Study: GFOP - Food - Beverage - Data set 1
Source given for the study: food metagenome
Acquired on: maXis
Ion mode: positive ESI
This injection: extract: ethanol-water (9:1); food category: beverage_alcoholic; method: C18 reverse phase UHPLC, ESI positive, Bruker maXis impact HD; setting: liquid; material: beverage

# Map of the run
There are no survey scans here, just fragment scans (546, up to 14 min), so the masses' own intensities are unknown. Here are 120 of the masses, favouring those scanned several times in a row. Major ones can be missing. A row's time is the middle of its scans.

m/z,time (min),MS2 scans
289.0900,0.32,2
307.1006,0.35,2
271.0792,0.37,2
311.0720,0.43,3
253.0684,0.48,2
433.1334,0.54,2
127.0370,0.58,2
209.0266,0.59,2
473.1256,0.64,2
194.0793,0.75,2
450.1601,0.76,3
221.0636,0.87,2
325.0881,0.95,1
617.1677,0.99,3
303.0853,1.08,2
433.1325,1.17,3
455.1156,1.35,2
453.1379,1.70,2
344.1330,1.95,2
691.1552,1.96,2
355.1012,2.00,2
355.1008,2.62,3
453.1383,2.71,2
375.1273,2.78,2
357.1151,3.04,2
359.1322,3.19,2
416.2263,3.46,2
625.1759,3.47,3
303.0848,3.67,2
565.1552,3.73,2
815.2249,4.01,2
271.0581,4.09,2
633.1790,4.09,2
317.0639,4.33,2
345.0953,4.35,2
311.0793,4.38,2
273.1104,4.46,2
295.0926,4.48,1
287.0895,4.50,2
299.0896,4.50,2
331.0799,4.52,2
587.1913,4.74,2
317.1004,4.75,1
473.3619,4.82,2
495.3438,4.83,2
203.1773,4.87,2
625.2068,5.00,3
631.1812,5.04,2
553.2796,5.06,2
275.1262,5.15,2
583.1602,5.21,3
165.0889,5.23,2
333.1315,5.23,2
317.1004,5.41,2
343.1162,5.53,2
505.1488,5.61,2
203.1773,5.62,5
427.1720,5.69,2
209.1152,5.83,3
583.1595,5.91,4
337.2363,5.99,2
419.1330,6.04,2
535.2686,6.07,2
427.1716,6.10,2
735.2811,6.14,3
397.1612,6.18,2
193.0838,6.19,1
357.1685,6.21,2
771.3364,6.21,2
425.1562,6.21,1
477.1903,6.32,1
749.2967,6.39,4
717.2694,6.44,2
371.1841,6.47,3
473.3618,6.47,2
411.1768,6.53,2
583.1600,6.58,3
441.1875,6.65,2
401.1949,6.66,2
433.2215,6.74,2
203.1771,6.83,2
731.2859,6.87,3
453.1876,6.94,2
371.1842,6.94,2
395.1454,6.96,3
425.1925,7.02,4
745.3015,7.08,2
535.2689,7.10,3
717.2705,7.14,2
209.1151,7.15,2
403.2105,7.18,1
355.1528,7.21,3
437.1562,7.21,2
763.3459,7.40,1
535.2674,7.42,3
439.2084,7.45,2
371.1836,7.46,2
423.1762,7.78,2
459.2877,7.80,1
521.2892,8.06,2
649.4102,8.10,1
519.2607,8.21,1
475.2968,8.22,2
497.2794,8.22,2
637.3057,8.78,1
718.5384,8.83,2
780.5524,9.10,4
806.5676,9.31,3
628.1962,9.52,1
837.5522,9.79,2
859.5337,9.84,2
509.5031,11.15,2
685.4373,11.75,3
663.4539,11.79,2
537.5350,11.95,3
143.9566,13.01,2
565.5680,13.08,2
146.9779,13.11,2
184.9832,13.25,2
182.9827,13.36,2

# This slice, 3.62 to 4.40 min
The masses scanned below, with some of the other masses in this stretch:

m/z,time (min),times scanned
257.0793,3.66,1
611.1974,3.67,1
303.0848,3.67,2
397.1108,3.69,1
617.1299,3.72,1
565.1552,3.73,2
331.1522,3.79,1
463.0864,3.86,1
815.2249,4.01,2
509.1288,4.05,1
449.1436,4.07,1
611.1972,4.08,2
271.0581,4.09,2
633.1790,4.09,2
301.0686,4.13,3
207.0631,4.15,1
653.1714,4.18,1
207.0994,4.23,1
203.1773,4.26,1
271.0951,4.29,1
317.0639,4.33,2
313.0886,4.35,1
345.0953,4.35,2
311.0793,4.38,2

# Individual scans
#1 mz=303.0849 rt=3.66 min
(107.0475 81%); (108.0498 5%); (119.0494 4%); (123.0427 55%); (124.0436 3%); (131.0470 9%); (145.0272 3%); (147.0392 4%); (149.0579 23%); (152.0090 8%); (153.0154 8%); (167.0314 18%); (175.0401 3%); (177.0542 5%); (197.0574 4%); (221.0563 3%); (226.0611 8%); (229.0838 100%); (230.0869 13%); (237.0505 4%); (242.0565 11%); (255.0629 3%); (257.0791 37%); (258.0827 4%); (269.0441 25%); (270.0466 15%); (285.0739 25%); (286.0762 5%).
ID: Likely formula C16H14O6 ([M+H]+, ion C16H15O6+). (p = 0.95).
Annotated peaks: 107.0475: C7H7O+ | 123.0427: C7H7O2+ | 131.0470: C9H7O+ | 149.0579: C9H9O2+ | 153.0154: C7H5O4+ | 167.0314: C8H7O4+ | 177.0542: C10H9O3+ | 229.0838: C14H13O3+ (loss of C2H2O3) | 257.0791: C15H13O4+ (loss of CH2O2) | 285.0739: C16H13O5+ (loss of H2O)

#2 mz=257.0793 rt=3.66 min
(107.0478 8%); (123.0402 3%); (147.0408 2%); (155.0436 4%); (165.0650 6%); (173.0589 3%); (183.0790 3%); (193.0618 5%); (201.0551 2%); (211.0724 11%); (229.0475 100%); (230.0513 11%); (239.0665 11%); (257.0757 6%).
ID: Likely formula C15H12O4 ([M+H]+, ion C15H13O4+). (p = 0.78).
Annotated peaks: 107.0478: C7H7O+ | 193.0618: C14H9O+ (loss of CH2O2 + H2O) | 211.0724: C14H11O2+ (loss of CH2O2) | 229.0475: C13H9O4+ (loss of C2H4) | 239.0665: C15H11O3+ (loss of H2O) | 257.0757: C15H13O4+ (precursor)

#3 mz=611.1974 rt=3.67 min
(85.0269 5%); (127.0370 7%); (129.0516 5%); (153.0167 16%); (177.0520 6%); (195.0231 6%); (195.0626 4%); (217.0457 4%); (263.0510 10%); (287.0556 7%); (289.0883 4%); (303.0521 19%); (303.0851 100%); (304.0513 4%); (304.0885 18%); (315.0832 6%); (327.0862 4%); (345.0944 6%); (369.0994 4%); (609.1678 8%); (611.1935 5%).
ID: Level 3: C28H34O15 | [M+H]+ | Neohesperidin or isomer | COc1ccc(C2CC(=O)c3c(O)cc(OC4OC(CO)C(O)C(O)C4OC4OC(C)C(O)C(O)C4O)cc3O2)cc1O Could also be Hesperidin (COc1ccc(C2CC(=O)c3c(O)cc(OC4OC(COC5OC(C)C(O)C(O)C5O)C(O)C(O)C4O)cc3O2)cc1O). Class: Phenylpropanoids and polyketides / Flavonoids.
Annotated peaks: 85.0269: C4H5O2+ | 153.0167: C7H5O4+ | 177.0520: C10H9O3+ | 263.0510: C13H11O6+ | 303.0851: C16H15O6+ | 327.0862: C11H19O11+ | 345.0944: C18H17O7+ | 369.0994: C13H21O12+ | 611.1935: C28H35O15+ (precursor)

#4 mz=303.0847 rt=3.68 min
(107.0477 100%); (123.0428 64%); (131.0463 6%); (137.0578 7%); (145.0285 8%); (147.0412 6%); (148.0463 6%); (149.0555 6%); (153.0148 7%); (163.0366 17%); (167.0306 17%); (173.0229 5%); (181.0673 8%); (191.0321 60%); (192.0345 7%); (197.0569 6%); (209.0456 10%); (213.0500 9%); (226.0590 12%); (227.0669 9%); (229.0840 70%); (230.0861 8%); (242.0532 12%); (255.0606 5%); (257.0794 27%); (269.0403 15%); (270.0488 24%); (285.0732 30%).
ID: Likely formula C16H14O6 ([M+H]+, ion C16H15O6+). (p = 0.95).
Annotated peaks: 107.0477: C7H7O+ | 123.0428: C7H7O2+ | 131.0463: C9H7O+ | 137.0578: C8H9O2+ | 147.0412: C9H7O2+ | 163.0366: C9H7O3+ | 167.0306: C8H7O4+ | 191.0321: C10H7O4+ | 197.0569: C13H9O2+ | 227.0669: C14H11O3+ (loss of C2H4O3) | 229.0840: C14H13O3+ (loss of C2H2O3) | 255.0606: C15H11O4+ (loss of CH4O2) | 257.0794: C15H13O4+ (loss of CH2O2) | 269.0403: C15H9O5+ | 285.0732: C16H13O5+ (loss of H2O)

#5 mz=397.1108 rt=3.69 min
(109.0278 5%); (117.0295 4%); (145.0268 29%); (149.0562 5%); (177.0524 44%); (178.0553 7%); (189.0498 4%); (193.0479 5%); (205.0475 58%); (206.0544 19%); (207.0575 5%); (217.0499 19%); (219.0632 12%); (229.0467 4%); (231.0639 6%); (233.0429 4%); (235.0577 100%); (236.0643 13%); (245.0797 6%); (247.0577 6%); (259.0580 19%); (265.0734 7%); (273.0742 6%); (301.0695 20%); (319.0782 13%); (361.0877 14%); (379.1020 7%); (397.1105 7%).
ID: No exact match. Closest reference: Isobiflorin, Cc1cc(=O)c2c(O)cc(O)c(C3OC(CO)C(O)C(O)C3O)c2o1 ([M+H]+ 355.1024), shifted by +42.0106 (+C2H2O). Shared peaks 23, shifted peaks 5. Formula C18H20O10, [M+H]+. Treat the relationship as a lead only.
Annotated peaks: 177.0524: C10H9O3+ | 193.0479: C10H9O4+ | 205.0475: C11H9O4+ | 219.0632: C12H11O4+ | 229.0467: C13H9O4+ | 231.0639: C13H11O4+ | 233.0429: C12H9O5+ | 235.0577: C12H11O5+ | 245.0797: C14H13O4+ | 247.0577: C13H11O5+ | 259.0580: C14H11O5+ | 273.0742: C15H13O5+ | 301.0695: C16H13O6+ | 319.0782: C16H15O7+ (loss of C2H6O3) | 361.0877: C18H17O8+ (loss of 2 H2O) | 397.1105: C18H21O10+ (precursor)

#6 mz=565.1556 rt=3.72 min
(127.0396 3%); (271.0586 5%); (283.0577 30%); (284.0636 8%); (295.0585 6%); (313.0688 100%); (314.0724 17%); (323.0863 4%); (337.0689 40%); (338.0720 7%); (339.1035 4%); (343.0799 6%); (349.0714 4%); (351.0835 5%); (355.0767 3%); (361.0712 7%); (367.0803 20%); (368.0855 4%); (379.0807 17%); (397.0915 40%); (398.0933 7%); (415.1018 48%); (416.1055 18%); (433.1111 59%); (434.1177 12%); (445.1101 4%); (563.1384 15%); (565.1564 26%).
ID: Likely formula C26H28O14 ([M+H]+, ion C26H29O14+). (p = 0.98). Class: Flavonoids.
Structure candidates for C26H28O14 [M+H]+, most likely first: 10% Isovitexin 2''-O-arabinoside, O=c1cc(-c2ccc(O)cc2)oc2cc(O)c(C3OC(CO)C(O)C(O)C3OC3OCC(O)C(O)C3O)c(O)c12 | 6% O=c1cc(-c2ccc(O)cc2)oc2c(C3OC(CO)C(O)C(O)C3OC3OCC(O)C(O)C3O)c(O)cc(O)c12 | 4% O=c1cc(-c2ccc(O)cc2)oc2c(C3OC(CO)C(O)C(O)C3OC3OC(CO)C(O)C3O)c(O)cc(O)c12 | 80% not listed
Annotated peaks: 271.0586: C15H11O5+ | 283.0577: C16H11O5+ | 295.0585: C17H11O5+ | 313.0688: C17H13O6+ | 337.0689: C19H13O6+ | 343.0799: C18H15O7+ | 349.0714: C13H17O11+ | 351.0835: C20H15O6+ | 361.0712: C14H17O11+ | 379.0807: C14H19O12+ | 397.0915: C14H21O13+ | 415.1018: C14H23O14+ | 433.1111: C21H21O10+

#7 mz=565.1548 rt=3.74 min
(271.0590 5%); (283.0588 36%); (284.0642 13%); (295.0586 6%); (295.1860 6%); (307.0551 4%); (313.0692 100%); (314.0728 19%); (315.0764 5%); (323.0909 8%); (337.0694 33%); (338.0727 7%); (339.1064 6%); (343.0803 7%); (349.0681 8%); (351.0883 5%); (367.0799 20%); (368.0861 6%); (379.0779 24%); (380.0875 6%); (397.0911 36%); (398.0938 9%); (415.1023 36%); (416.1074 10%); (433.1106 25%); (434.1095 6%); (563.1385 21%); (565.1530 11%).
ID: [M+H]+ of Isovitexin 2''-O-arabinoside (C26H28O14); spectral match. O=c1cc(-c2ccc(O)cc2)oc2cc(O)c(C3OC(CO)C(O)C(O)C3OC3OCC(O)C(O)C3O)c(O)c12 The spectrum does not separate it from O=c1c(-c2ccc(O)cc2)coc2c(C3OC(CO)C(O)C(OC4OCC(O)C(O)C4O)C3O)c(O)cc(O)c12.
Annotated peaks: 271.0590: C15H11O5+ | 283.0588: C16H11O5+ | 295.0586: C17H11O5+ | 307.0551: C18H11O5+ | 313.0692: C17H13O6+ | 323.0909: C12H19O10+ | 337.0694: C19H13O6+ | 351.0883: C13H19O11+ | 397.0911: C14H21O13+ | 415.1023: C14H23O14+ | 433.1106: C21H21O10+ | 565.1530: C26H29O14+ (precursor)

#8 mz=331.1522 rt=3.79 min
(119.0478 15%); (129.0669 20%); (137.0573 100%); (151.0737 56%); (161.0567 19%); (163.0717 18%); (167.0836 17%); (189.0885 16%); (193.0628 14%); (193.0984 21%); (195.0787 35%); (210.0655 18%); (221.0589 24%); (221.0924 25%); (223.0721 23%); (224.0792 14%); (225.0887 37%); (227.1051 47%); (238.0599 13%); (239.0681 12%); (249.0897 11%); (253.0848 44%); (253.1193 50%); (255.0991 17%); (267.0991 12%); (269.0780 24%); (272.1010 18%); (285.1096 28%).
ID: Composition C19H23O5+; not identified further. (p = 1.00).
Annotated peaks: 119.0478: C8H7O+ | 137.0573: C8H9O2+ | 151.0737: C9H11O2+ | 161.0567: C10H9O2+ | 167.0836: C13H11+ | 189.0885: C12H13O2+ | 193.0984: C15H13+ | 195.0787: C14H11O+ | 221.0924: C16H13O+ | 225.0887: C15H13O2+ | 227.1051: C15H15O2+ | 249.0897: C17H13O2+ | 253.0848: C16H13O3+ | 253.1193: C17H17O2+ (loss of C2H6O3) | 255.0991: C16H15O3+ (loss of C3H8O2) | 267.0991: C17H15O3+ | 269.0780: C16H13O4+ | 285.1096: C17H17O4+ (loss of C2H6O)

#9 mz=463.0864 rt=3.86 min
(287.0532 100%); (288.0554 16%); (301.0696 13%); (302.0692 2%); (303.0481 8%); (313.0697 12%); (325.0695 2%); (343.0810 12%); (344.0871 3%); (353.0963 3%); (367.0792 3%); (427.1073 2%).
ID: Composition C21H19O12+; not identified further. (p = 0.99).
Structure candidates, most likely first: 9% O=C(O)C1OC(Oc2cc3c(O)cc(O)cc3[o+]c2-c2ccc(O)c(O)c2)C(O)C(O)C1O as [M]+ | 5% O=C(O)C1OC(Oc2cc(O)c3cc(O)c(-c4ccc(O)c(O)c4)[o+]c3c2)C(O)C(O)C1O as [M]+ | 4% Luteolin 7-glucuronide, O=C(O)C1OC(Oc2cc(O)c3c(=O)cc(-c4ccc(O)c(O)c4)oc3c2)C(O)C(O)C1O as [M+H]+ | 82% not listed
Annotated peaks: 287.0532: C15H11O6+ | 301.0696: C16H13O6+ | 303.0481: C15H11O7+ | 313.0697: C17H13O6+

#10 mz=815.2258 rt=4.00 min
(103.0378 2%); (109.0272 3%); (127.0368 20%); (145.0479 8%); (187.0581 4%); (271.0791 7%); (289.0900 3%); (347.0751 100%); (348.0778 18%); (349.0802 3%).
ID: Composition C35H43O22+; not identified further. (p = 0.97).
Annotated peaks: 127.0368: C6H7O3+ | 145.0479: C6H9O4+ | 271.0791: C12H15O7+

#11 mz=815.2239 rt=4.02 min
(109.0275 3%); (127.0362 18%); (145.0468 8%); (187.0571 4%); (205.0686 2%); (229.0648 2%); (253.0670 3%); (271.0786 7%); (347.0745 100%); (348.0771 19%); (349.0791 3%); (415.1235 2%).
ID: Composition C35H43O22+; not identified further. (p = 0.97).
Annotated peaks: 127.0362: C6H7O3+ | 145.0468: C6H9O4+ | 271.0786: C12H15O7+ | 347.0745: C17H15O8+

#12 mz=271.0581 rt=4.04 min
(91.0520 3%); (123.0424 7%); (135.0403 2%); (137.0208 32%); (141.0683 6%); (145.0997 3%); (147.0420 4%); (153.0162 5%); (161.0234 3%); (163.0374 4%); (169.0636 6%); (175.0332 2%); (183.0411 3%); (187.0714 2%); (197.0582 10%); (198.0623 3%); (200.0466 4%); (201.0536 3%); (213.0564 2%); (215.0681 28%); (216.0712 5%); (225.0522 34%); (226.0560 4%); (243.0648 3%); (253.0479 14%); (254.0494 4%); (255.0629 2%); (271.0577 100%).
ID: Composition C15H11O5+; not identified further. (p = 1.00).
Annotated peaks: 91.0520: C7H7+ | 123.0424: C7H7O2+ | 137.0208: C7H5O3+ | 141.0683: C11H9+ | 147.0420: C9H7O2+ | 153.0162: C7H5O4+ | 163.0374: C9H7O3+ | 169.0636: C12H9O+ | 183.0411: C12H7O2+ (loss of C3H4O3) | 197.0582: C13H9O2+ (loss of C2H2O3) | 201.0536: C12H9O3+ (loss of C3H2O2) | 215.0681: C13H11O3+ (loss of C2O2) | 225.0522: C14H9O3+ (loss of CH2O2) | 253.0479: C15H9O4+ (loss of H2O) | 271.0577: C15H11O5+ (precursor)

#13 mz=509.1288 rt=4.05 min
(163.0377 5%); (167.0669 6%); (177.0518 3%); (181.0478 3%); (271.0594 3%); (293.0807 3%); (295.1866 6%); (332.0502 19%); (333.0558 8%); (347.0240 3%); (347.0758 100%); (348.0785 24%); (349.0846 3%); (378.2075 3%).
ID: Likely formula C23H24O13 ([M+H]+, ion C23H25O13+).

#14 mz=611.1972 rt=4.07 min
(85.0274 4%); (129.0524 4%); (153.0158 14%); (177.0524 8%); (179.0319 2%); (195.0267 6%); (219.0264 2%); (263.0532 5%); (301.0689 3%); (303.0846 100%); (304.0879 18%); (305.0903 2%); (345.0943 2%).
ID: Tentatively Hesperidin, COc1ccc(C2CC(=O)c3c(O)cc(OC4OC(COC5OC(C)C(O)C(O)C5O)C(O)C(O)C4O)cc3O2)cc1O or a related isomer (C28H34O15, [M+H]+). (p = 0.52). Class: Flavonoids.
Annotated peaks: 85.0274: C4H5O2+ | 153.0158: C7H5O4+ | 177.0524: C10H9O3+ | 195.0267: C9H7O5+ | 263.0532: C13H11O6+ | 303.0846: C16H15O6+

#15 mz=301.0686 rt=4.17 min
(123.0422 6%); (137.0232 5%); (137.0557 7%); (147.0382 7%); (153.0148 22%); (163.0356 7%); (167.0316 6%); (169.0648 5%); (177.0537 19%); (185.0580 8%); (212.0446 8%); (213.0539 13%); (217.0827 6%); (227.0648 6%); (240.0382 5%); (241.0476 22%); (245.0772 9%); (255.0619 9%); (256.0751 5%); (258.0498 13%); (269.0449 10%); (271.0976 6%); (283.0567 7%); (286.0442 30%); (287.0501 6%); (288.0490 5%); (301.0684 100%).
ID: Composition C16H13O6+; not identified further. (p = 1.00).
Annotated peaks: 123.0422: C7H7O2+ | 137.0232: C7H5O3+ | 167.0316: C8H7O4+ | 177.0537: C10H9O3+ | 185.0580: C12H9O2+ | 213.0539: C13H9O3+ (loss of C3H4O3) | 217.0827: C13H13O3+ (loss of C3O3) | 241.0476: C14H9O4+ (loss of C2H4O2) | 245.0772: C14H13O4+ (loss of C2O2) | 255.0619: C15H11O4+ (loss of CH2O2) | 283.0567: C16H11O5+ (loss of H2O) | 301.0684: C16H13O6+ (precursor)

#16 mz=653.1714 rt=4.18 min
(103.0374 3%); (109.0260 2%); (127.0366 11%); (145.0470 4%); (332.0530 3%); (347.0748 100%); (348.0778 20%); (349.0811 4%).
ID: Composition C29H33O17+; not identified further. (p = 1.00).
Annotated peaks: 127.0366: C6H7O3+ | 145.0470: C6H9O4+ | 347.0748: C17H15O8+

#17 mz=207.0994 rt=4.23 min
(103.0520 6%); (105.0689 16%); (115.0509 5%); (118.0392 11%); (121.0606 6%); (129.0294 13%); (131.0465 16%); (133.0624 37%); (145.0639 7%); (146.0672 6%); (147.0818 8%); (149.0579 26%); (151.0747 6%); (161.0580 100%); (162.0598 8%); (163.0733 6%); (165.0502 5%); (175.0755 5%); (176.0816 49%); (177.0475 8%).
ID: Composition C12H15O3+; not identified further. (p = 1.00).
Annotated peaks: 103.0520: C8H7+ | 105.0689: C8H9+ | 131.0465: C9H7O+ (loss of C3H8O2) | 133.0624: C9H9O+ (loss of C3H6O2) | 145.0639: C10H9O+ (loss of C2H6O2) | 149.0579: C9H9O2+ (loss of C3H6O) | 151.0747: C9H11O2+ (loss of C3H4O) | 161.0580: C10H9O2+ (loss of C2H6O) | 163.0733: C10H11O2+ (loss of C2H4O)

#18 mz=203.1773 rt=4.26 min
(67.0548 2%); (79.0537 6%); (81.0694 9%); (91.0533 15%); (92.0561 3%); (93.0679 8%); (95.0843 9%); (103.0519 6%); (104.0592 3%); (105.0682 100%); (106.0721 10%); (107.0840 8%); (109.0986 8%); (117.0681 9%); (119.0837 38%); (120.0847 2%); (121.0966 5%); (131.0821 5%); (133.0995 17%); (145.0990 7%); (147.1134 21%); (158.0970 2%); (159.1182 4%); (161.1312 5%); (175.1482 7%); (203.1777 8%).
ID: Composition C15H23+; not identified further. (p = 1.00).
Annotated peaks: 79.0537: C6H7+ | 81.0694: C6H9+ | 91.0533: C7H7+ | 93.0679: C7H9+ | 95.0843: C7H11+ | 103.0519: C8H7+ | 105.0682: C8H9+ (loss of C7H14) | 107.0840: C8H11+ (loss of C7H12) | 109.0986: C8H13+ (loss of C7H10) | 117.0681: C9H9+ (loss of C6H14) | 119.0837: C9H11+ (loss of C6H12) | 133.0995: C10H13+ (loss of C5H10) | 145.0990: C11H13+ (loss of C4H10) | 161.1312: C12H17+ (loss of C3H6) | 203.1777: C15H23+ (precursor)

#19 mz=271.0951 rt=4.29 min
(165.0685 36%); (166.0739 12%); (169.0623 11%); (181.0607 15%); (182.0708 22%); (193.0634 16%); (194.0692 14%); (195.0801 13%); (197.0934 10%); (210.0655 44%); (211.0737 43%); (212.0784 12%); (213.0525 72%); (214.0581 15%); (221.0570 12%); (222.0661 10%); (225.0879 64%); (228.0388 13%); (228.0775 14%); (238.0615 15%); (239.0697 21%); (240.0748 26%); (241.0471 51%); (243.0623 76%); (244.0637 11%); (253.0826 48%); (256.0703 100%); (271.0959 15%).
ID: Composition C16H15O4+; not identified further. (p = 0.93).
Annotated peaks: 165.0685: C13H9+ | 169.0623: C12H9O+ | 193.0634: C14H9O+ (loss of C2H6O3) | 197.0934: C14H13O+ (loss of C2H2O3) | 211.0737: C14H11O2+ (loss of C2H4O2) | 213.0525: C13H9O3+ (loss of C3H6O) | 221.0570: C15H9O2+ | 225.0879: C15H13O2+ (loss of CH2O2) | 239.0697: C15H11O3+ (loss of CH4O) | 241.0471: C14H9O4+ (loss of C2H6) | 243.0623: C14H11O4+ (loss of C2H4) | 253.0826: C16H13O3+ (loss of H2O) | 271.0959: C16H15O4+ (precursor)

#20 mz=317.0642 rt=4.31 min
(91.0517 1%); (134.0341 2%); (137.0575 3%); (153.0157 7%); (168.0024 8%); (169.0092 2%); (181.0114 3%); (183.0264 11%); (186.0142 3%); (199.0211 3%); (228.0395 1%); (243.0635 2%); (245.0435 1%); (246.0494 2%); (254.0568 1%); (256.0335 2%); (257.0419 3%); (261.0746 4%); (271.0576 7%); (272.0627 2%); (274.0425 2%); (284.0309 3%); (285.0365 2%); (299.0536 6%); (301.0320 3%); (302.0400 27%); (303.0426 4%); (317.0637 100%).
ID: Composition C16H13O7+; not identified further. (p = 1.00).
Annotated peaks: 137.0575: C8H9O2+ | 153.0157: C7H5O4+ | 181.0114: C8H5O5+ | 183.0264: C8H7O5+ | 199.0211: C8H7O6+ | 243.0635: C14H11O4+ (loss of C2H2O3) | 245.0435: C13H9O5+ (loss of C3H4O2) | 257.0419: C14H9O5+ (loss of C2H4O2) | 261.0746: C14H13O5+ (loss of C2O2) | 271.0576: C15H11O5+ (loss of CH2O2) | 285.0365: C15H9O6+ (loss of CH4O) | 299.0536: C16H11O6+ (loss of H2O) | 301.0320: C15H9O7+ (loss of CH4) | 317.0637: C16H13O7+ (precursor)

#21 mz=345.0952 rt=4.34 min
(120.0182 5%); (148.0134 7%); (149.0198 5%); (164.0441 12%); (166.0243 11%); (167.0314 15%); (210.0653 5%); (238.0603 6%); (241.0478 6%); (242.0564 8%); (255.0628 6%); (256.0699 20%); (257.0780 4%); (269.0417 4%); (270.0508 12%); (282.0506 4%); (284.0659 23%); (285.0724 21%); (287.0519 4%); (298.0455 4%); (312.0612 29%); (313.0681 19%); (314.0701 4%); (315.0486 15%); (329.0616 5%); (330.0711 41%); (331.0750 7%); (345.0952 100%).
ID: Level 3: related to the [M+H]+ ion of 4,6-dihydroxy-2-[(4-hydroxy-3,5-dimethoxyphenyl)methylidene]-1-benzofuran-3-one, COc1cc(C=C2Oc3cc(O)cc(O)c3C2=O)cc(OC)c1O, with +CH2 (+14.0157 Da). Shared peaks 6, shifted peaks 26. So [M+H]+ of C18H16O7. Probably one more CH2 (methylated form or homolog); the site is not known. The link is tentative.
Annotated peaks: 167.0314: C8H7O4+ | 241.0478: C14H9O4+ | 255.0628: C15H11O4+ (loss of C3H6O3) | 257.0780: C15H13O4+ (loss of C3H4O3) | 269.0417: C15H9O5+ (loss of C3H8O2) | 285.0724: C16H13O5+ (loss of C2H4O2) | 287.0519: C15H11O6+ (loss of C3H6O) | 313.0681: C17H13O6+ (loss of CH4O) | 315.0486: C16H11O7+ (loss of C2H6) | 329.0616: C17H13O7+ (loss of CH4) | 345.0952: C18H17O7+ (precursor)

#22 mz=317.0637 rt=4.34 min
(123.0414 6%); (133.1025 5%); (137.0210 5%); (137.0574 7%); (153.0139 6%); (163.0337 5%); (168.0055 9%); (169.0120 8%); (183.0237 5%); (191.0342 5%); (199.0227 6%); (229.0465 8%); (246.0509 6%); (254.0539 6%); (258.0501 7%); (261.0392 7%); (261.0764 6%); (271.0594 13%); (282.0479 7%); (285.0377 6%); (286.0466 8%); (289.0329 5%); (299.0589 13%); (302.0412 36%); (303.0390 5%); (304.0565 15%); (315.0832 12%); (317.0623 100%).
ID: Composition C16H13O7+; not identified further. (p = 0.98).
Annotated peaks: 123.0414: C7H7O2+ | 137.0210: C7H5O3+ | 137.0574: C8H9O2+ | 169.0120: C7H5O5+ | 199.0227: C8H7O6+ | 229.0465: C13H9O4+ (loss of C3H4O3) | 271.0594: C15H11O5+ (loss of CH2O2) | 285.0377: C15H9O6+ (loss of CH4O) | 289.0329: C14H9O7+ (loss of C2H4) | 317.0623: C16H13O7+ (precursor)

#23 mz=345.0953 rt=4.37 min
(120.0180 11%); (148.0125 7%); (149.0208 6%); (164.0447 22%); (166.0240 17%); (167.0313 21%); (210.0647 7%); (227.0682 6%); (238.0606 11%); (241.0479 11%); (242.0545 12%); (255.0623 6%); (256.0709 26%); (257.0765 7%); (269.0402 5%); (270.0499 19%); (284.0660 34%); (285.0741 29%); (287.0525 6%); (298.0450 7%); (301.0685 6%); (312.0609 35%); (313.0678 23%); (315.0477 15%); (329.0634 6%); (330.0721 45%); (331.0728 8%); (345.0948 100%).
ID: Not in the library, but it fragments like 4,6-dihydroxy-2-[(4-hydroxy-3,5-dimethoxyphenyl)methylidene]-1-benzofuran-3-one (COc1cc(C=C2Oc3cc(O)cc(O)c3C2=O)cc(OC)c1O) offset by +14.0157 = +CH2. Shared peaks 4, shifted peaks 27. Ion C18H17O7+, neutral C18H16O7. Likely change: one more CH2 (methylated form or homolog). The scaffold is a hypothesis.
Annotated peaks: 149.0208: C8H5O3+ | 167.0313: C8H7O4+ | 227.0682: C14H11O3+ | 241.0479: C14H9O4+ | 255.0623: C15H11O4+ (loss of C3H6O3) | 269.0402: C15H9O5+ (loss of C3H8O2) | 285.0741: C16H13O5+ (loss of C2H4O2) | 287.0525: C15H11O6+ (loss of C3H6O) | 301.0685: C16H13O6+ (loss of C2H4O) | 313.0678: C17H13O6+ (loss of CH4O) | 315.0477: C16H11O7+ (loss of C2H6) | 329.0634: C17H13O7+ (loss of CH4) | 345.0948: C18H17O7+ (precursor)

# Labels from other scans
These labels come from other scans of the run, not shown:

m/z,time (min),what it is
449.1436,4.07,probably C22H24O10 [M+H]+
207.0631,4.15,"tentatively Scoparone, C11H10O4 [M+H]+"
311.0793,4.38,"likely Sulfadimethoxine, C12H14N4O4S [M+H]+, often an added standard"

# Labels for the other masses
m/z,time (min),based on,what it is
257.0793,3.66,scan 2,probably C15H12O4 [M+H]+
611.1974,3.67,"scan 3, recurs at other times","tentatively Neohesperidin or an isomer, C28H34O15 [M+H]+ (perhaps background, or a peak's tail)"
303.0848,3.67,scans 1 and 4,probably C16H14O6 [M+H]+
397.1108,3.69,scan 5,probably C18H20O10 [M+H]+
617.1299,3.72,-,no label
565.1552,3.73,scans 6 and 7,"putatively Isovitexin 2''-O-arabinoside or an isomer, C26H28O14 [M+H]+"
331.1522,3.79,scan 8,C19H23O5+
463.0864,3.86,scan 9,C21H19O12+
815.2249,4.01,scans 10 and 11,C35H43O22+
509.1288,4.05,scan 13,probably C23H24O13 [M+H]+
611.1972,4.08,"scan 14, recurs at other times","tentatively Hesperidin or an isomer, C28H34O15 [M+H]+ (perhaps background, or a peak's tail)"
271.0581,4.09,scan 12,C15H11O5+
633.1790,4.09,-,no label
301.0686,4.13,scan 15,C16H13O6+
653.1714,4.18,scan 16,C29H33O17+
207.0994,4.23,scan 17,C12H15O3+
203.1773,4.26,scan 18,C15H23+
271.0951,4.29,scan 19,C16H15O4+
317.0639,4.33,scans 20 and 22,C16H13O7+
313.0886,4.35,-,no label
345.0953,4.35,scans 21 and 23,probably C18H16O7 [M+H]+